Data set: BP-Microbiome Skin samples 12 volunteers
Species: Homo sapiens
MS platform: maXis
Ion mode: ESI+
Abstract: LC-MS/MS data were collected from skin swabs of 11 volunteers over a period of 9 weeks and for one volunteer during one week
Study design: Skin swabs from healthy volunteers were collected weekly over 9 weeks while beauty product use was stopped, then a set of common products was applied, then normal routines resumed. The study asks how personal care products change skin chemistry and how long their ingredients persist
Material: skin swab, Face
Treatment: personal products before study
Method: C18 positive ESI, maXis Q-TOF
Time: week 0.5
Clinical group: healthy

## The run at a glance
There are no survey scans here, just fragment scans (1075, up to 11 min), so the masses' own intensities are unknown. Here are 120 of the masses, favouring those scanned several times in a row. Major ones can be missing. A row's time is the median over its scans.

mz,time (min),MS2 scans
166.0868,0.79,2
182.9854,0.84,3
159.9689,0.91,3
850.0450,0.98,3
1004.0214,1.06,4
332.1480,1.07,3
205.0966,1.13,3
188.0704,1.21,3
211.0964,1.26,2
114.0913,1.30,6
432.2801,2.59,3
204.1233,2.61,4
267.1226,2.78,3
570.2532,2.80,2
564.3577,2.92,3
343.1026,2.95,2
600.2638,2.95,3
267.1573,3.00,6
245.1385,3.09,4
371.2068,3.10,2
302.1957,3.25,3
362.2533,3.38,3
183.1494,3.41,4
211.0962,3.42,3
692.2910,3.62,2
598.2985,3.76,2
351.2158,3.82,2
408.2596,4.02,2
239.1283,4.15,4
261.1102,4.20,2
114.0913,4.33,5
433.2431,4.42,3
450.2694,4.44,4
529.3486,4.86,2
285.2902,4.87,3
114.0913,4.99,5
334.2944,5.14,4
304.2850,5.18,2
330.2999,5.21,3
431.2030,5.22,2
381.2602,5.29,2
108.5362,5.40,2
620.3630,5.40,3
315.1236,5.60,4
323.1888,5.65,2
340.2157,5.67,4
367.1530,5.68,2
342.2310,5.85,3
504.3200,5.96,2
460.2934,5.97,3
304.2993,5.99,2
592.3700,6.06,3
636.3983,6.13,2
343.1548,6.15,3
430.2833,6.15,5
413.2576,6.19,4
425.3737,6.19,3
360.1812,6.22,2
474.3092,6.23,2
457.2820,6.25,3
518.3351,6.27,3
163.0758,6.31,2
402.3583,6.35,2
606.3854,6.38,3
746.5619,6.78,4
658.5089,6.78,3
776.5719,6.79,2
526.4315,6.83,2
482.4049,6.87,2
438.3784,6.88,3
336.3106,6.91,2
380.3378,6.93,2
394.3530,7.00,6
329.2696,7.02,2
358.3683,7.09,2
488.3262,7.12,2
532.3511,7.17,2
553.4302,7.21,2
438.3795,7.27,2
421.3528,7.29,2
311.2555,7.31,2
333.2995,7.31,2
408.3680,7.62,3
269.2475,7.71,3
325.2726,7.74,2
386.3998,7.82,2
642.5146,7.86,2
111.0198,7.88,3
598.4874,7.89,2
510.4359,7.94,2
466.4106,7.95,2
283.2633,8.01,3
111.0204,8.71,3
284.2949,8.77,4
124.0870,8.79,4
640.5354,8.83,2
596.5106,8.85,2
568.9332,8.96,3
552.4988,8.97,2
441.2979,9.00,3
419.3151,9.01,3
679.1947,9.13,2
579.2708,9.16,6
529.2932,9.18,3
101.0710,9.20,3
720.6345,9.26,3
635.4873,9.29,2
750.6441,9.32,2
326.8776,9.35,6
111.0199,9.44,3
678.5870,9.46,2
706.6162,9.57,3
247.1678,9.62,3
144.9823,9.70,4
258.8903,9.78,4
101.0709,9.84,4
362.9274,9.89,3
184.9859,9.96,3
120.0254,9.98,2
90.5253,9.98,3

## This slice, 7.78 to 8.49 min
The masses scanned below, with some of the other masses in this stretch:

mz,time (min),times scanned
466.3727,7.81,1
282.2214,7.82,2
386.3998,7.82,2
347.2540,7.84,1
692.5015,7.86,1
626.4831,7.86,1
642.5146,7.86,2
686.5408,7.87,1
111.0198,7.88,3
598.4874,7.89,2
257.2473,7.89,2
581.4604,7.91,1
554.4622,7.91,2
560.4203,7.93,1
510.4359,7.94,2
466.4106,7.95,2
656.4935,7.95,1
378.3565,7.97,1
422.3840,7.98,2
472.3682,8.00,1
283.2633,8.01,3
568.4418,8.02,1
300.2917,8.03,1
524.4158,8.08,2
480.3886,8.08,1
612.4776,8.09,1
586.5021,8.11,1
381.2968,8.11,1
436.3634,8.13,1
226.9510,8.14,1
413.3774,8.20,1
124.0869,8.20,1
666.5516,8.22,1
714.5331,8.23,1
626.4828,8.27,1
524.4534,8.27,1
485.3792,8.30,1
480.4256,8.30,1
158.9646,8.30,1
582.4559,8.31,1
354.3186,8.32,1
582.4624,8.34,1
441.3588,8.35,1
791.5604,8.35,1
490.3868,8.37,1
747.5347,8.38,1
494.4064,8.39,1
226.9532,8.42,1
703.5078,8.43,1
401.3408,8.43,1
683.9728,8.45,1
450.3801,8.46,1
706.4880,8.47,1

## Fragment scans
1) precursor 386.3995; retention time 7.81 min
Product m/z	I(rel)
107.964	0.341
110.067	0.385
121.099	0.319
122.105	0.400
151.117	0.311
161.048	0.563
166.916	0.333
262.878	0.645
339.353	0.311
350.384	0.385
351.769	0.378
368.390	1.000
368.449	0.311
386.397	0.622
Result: Tentative composition C24H52NO2+. Some main peaks are unassigned, so the spectrum may be mixed.

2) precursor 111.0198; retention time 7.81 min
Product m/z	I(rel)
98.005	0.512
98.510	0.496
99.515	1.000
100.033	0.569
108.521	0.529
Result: Tentative composition C2H8O3P+. This scan alone may not settle the call. Some main peaks are unassigned, so the spectrum may be mixed.

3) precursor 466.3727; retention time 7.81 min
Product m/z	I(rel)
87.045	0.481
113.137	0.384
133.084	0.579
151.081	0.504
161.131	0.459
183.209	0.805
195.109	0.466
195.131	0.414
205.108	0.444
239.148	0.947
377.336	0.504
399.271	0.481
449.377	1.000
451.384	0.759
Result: Tentative composition C24H52NO7+. The call may need more than this one scan.

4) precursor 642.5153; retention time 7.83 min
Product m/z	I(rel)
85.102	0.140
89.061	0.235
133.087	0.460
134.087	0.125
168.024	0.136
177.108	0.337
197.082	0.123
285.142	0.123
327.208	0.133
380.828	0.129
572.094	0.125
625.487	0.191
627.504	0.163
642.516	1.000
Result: Tentative composition C33H72NO10+.

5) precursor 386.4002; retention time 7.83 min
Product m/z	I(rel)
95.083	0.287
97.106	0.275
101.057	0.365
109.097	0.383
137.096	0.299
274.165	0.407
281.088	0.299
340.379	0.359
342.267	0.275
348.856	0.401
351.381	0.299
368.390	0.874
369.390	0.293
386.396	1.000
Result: Tentative composition C24H52NO2+. Some main peaks are unassigned, so the spectrum may be mixed.

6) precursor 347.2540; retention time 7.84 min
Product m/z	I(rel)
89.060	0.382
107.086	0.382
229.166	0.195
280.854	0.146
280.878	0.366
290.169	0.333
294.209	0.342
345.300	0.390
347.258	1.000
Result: Tentative composition C20H36NaO3+. Another ion of the same compound would help confirm this.

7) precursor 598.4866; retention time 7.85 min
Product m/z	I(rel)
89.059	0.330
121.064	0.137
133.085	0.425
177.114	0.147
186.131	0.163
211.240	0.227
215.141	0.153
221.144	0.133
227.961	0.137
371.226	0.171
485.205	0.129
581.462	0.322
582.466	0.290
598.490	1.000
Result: Tentative composition C31H68NO9+. This scan alone may not settle the call.

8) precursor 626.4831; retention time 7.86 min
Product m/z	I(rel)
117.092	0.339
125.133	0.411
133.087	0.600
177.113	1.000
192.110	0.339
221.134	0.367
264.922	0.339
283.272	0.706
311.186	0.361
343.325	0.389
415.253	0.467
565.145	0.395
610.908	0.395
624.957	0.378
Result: Composition C32H68NO10+; not identified further. This scan alone may not settle the call.

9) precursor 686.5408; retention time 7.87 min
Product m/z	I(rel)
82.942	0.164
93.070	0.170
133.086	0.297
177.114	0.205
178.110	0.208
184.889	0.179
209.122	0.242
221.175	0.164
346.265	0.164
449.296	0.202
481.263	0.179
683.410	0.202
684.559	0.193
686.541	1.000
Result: Tentative composition C35H76NO11+. This scan alone may not settle the call.

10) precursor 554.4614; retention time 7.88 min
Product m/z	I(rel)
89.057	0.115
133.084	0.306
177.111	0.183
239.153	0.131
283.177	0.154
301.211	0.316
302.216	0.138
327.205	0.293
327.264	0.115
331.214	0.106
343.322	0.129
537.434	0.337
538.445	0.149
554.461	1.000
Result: Tentative composition C29H64NO8+. Another ion of the same compound would help confirm this.

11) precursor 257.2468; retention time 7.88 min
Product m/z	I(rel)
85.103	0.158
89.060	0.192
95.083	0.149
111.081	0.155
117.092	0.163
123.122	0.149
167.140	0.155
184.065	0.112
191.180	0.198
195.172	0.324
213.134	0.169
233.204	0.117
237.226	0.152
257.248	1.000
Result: C16H33O2+; most likely C16H32O2 as [M+H]+. No structure assigned.

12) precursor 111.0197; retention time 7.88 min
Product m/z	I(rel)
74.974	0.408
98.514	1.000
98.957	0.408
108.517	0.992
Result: Tentative composition C2H8O3P+. This scan alone may not settle the call. Some main peaks are unassigned, so the spectrum may be mixed.

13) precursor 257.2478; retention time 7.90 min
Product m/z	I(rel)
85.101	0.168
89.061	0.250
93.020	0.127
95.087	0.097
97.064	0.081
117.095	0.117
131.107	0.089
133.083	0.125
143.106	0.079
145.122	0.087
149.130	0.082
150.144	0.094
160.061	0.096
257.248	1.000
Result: C16H33O2+; most likely C16H32O2 as [M+H]+. No structure assigned.

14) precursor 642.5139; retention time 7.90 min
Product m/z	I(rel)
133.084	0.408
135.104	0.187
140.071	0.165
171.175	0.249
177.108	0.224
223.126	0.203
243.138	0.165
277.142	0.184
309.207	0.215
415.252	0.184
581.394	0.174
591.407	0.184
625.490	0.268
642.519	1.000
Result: Tentative composition C33H72NO10+.

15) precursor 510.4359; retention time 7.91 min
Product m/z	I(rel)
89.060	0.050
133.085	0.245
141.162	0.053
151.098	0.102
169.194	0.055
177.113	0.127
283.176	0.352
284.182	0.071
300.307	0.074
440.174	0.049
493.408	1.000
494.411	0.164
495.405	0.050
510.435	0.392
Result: Tentatively CCCCCCCCCCCCCCCOCCOCCOCCOCCOCCOCCO or a related isomer (C27H56O7, [M+NH4]+). Estimated probability 0.57.
Peaks:
  141.162: C10H21+
  151.098: C6H15O4+
  169.194: C12H25+
  283.176: C12H27O7+
  493.408: C27H57O7+ loss of NH3
  510.435: C27H60NO7+ (precursor)

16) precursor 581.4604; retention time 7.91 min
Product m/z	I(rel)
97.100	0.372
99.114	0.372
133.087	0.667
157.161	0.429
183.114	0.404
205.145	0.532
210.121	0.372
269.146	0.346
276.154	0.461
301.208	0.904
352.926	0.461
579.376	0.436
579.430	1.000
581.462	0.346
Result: Tentative composition C31H65O9+. This scan alone may not settle the call. Some main peaks are unassigned, so the spectrum may be mixed.

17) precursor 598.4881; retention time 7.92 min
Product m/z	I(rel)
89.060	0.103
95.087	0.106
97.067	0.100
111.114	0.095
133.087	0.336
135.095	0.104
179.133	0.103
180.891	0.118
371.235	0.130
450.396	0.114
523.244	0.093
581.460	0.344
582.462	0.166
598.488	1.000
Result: Tentative composition C31H68NO9+. This scan alone may not settle the call.

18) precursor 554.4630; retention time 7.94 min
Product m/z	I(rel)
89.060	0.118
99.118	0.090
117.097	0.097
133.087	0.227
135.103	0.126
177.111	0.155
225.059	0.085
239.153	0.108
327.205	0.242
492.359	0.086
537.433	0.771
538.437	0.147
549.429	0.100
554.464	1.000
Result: Tentative composition C29H64NO8+. Another ion of the same compound would help confirm this. Estimated probability 0.60.
Peaks:
  135.103: C6H15O3+
  537.433: C29H61O8+ loss of NH3
  554.464: C29H64NO8+ (precursor)

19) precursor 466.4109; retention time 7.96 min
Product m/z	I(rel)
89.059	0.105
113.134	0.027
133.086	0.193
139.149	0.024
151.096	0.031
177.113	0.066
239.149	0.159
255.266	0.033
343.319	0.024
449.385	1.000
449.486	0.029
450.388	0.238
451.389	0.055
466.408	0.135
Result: Tentatively CCCCCCCCCCCCCCCOCCOCCOCCOCCOCCO or a related isomer (C25H52O6, [M+NH4]+). Estimated probability 0.56. Likely class: Organooxygen compounds.
Peaks:
  239.149: C10H23O6+
  449.385: C25H53O6+ loss of NH3
  466.408: C25H56NO6+ (precursor)

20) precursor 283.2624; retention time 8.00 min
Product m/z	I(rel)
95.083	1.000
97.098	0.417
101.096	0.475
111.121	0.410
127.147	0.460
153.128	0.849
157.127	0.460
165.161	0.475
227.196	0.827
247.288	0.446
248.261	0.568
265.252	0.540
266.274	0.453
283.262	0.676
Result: Tentative composition C18H35O2+. Some main peaks are unassigned, so the spectrum may be mixed.

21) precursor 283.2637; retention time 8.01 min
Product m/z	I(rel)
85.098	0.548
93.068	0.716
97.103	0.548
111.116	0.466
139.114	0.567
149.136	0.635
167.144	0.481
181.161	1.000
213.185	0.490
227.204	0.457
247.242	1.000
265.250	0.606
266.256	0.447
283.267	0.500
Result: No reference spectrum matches. No confident formula. Precursor loses 2 H2O to 247.242. Low-mass fragments fit 111.116 C8H15+.

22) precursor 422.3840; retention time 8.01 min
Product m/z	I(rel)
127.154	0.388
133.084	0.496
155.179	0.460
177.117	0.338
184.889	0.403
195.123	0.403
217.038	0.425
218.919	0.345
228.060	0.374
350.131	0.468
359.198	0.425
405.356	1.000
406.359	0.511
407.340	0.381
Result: Tentative composition C23H52NO5+. This scan alone may not settle the call. Some main peaks are unassigned, so the spectrum may be mixed.

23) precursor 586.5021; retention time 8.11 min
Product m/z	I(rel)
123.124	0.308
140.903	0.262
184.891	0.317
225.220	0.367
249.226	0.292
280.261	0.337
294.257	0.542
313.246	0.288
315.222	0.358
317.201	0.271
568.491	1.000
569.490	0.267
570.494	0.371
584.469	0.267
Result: Tentative composition C34H68NO6+. Some main peaks are unassigned, so the spectrum may be mixed.

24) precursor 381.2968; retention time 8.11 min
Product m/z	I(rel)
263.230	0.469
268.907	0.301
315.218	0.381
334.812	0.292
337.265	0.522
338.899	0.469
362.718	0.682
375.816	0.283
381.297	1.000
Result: Composition C21H42NaO4+; not identified further. Another ion of the same compound would help confirm this. Some main peaks are unassigned, so the spectrum may be mixed.

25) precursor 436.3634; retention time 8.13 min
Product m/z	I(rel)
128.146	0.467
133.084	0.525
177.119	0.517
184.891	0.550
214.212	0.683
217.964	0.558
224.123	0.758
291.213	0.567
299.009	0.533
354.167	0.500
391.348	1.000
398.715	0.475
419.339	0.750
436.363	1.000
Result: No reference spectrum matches. No confident formula. Precursor loses NH3 to 419.339.

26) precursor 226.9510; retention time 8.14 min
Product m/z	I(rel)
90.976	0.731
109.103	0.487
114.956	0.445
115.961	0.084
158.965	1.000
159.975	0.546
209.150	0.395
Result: Reads as salt cluster ion. This scan alone may not settle the call. Estimated probability 0.77.

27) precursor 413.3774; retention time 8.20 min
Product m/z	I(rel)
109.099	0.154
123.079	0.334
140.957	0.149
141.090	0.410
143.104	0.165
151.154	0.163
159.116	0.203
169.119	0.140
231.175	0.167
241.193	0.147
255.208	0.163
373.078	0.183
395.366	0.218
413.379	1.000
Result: Tentative composition C29H49O+. Some main peaks are unassigned, so the spectrum may be mixed.

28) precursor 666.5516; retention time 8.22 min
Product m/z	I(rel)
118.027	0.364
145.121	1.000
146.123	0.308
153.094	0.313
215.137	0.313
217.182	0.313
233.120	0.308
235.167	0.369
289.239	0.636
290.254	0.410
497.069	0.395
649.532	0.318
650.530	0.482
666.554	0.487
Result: Tentative composition C36H76NO9+. This scan alone may not settle the call.

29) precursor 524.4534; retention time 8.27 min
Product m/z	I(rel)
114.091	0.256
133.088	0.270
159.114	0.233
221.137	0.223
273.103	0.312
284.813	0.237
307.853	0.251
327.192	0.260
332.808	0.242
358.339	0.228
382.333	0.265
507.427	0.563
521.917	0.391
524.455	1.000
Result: Tentative composition C28H62NO7+. This scan alone may not settle the call. Some main peaks are unassigned, so the spectrum may be mixed.

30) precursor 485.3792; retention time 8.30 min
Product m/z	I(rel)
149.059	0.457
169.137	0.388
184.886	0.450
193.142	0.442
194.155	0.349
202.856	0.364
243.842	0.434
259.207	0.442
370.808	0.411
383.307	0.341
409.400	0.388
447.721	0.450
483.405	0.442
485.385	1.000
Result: Composition C26H54NaO6+; not identified further. Another ion of the same compound would help confirm this. Some main peaks are unassigned, so the spectrum may be mixed.

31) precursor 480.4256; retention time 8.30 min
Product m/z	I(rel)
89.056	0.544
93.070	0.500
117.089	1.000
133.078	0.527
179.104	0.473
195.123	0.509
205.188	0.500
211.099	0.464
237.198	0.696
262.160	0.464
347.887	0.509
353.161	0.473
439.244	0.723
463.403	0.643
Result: Composition C26H58NO6+; not identified further. This scan alone may not settle the call. Some main peaks are unassigned, so the spectrum may be mixed.

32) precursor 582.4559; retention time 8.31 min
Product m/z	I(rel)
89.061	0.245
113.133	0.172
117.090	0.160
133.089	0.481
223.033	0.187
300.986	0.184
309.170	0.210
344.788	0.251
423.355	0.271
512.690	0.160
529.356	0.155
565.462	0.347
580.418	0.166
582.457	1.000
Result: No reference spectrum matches. No confident formula. Low-mass fragments fit 113.133 C8H17+, 89.061 C4H9O2+. Often a marker: 89.061 (polyethylene glycol unit); isomers are possible.

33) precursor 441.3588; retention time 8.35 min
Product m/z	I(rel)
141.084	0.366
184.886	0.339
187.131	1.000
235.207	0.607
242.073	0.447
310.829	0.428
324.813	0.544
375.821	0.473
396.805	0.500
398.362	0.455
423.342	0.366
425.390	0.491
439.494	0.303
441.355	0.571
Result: Tentative composition C24H50NaO5+. Another ion of the same compound would help confirm this.

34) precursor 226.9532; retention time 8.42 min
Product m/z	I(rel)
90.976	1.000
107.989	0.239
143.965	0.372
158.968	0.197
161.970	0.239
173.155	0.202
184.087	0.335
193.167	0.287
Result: Reads as salt cluster ion. This scan alone may not settle the call. Estimated probability 0.77.

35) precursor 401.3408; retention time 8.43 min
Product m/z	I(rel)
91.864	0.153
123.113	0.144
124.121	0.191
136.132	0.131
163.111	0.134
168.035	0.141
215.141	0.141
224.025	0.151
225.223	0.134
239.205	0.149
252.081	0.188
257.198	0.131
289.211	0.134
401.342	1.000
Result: Tentative composition C27H45O2+. Some main peaks are unassigned, so the spectrum may be mixed.

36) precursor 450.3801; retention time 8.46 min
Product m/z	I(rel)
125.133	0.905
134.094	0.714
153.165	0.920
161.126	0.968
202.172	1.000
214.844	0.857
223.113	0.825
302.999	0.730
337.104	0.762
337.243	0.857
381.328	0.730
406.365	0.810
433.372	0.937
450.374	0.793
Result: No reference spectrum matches. No confident formula. Low-mass fragments fit 153.165 C11H21+, 125.133 C9H17+.

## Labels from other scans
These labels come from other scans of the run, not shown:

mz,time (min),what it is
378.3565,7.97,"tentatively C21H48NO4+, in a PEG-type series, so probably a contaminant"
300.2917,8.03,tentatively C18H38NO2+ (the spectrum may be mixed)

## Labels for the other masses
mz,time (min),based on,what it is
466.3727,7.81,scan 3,tentatively C24H52NO7+
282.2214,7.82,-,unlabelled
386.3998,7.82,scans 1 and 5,tentatively C24H52NO2+ (the spectrum may be mixed)
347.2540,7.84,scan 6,tentatively C20H36NaO3+
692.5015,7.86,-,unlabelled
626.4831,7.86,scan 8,probably C32H68NO10+
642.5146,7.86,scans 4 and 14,"tentatively C33H72NO10+, in a PEG-type series, so probably a contaminant"
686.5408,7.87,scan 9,"tentatively C35H76NO11+, in a PEG-type series, so probably a contaminant"
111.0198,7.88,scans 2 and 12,tentatively C2H8O3P+ (the spectrum may be mixed)
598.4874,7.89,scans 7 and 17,"tentatively C31H68NO9+, in a PEG-type series, so probably a contaminant"
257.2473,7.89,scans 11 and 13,probably C16H32O2 [M+H]+
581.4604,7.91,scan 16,tentatively C31H65O9+ (the spectrum may be mixed)
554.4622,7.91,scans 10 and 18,"tentatively C29H64NO8+, in a PEG-type series, so probably a contaminant"
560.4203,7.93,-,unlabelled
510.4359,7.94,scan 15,"tentatively CCCCCCCCCCCCCCCOCCOCCOCCOCCOCCOCCO or an isomer, C27H56O7 [M+NH4]+, usually a lab contaminant"
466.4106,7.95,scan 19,"tentatively CCCCCCCCCCCCCCCOCCOCCOCCOCCOCCO or an isomer, C25H52O6 [M+NH4]+, usually a lab contaminant"
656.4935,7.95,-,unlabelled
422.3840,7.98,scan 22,"tentatively C23H52NO5+ (the spectrum may be mixed), in a PEG-type series, so probably a contaminant"
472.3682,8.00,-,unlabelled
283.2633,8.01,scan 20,tentatively C18H35O2+ (the spectrum may be mixed)
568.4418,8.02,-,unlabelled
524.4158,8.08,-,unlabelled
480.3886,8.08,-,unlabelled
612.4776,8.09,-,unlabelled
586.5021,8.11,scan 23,tentatively C34H68NO6+ (the spectrum may be mixed)
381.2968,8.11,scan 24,probably C21H42NaO4+ (the spectrum may be mixed)
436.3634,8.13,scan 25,unlabelled
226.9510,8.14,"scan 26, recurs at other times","probably a salt cluster ion (perhaps background, or a peak's tail)"
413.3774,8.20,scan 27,tentatively C29H49O+ (the spectrum may be mixed)
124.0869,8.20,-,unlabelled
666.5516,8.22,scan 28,tentatively C36H76NO9+
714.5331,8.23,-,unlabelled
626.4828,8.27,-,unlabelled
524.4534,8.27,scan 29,tentatively C28H62NO7+ (the spectrum may be mixed)
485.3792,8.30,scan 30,probably C26H54NaO6+ (the spectrum may be mixed)
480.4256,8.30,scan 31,probably C26H58NO6+ (the spectrum may be mixed)
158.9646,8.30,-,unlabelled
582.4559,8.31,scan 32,unlabelled
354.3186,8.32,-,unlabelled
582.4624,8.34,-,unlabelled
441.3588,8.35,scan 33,tentatively C24H50NaO5+
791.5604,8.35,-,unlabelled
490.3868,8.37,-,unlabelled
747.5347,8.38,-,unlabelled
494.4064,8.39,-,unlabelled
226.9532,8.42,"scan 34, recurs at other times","probably a salt cluster ion (perhaps background, or a peak's tail)"
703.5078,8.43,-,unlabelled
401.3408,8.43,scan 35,tentatively C27H45O2+ (the spectrum may be mixed)
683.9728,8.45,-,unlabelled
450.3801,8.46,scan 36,unlabelled
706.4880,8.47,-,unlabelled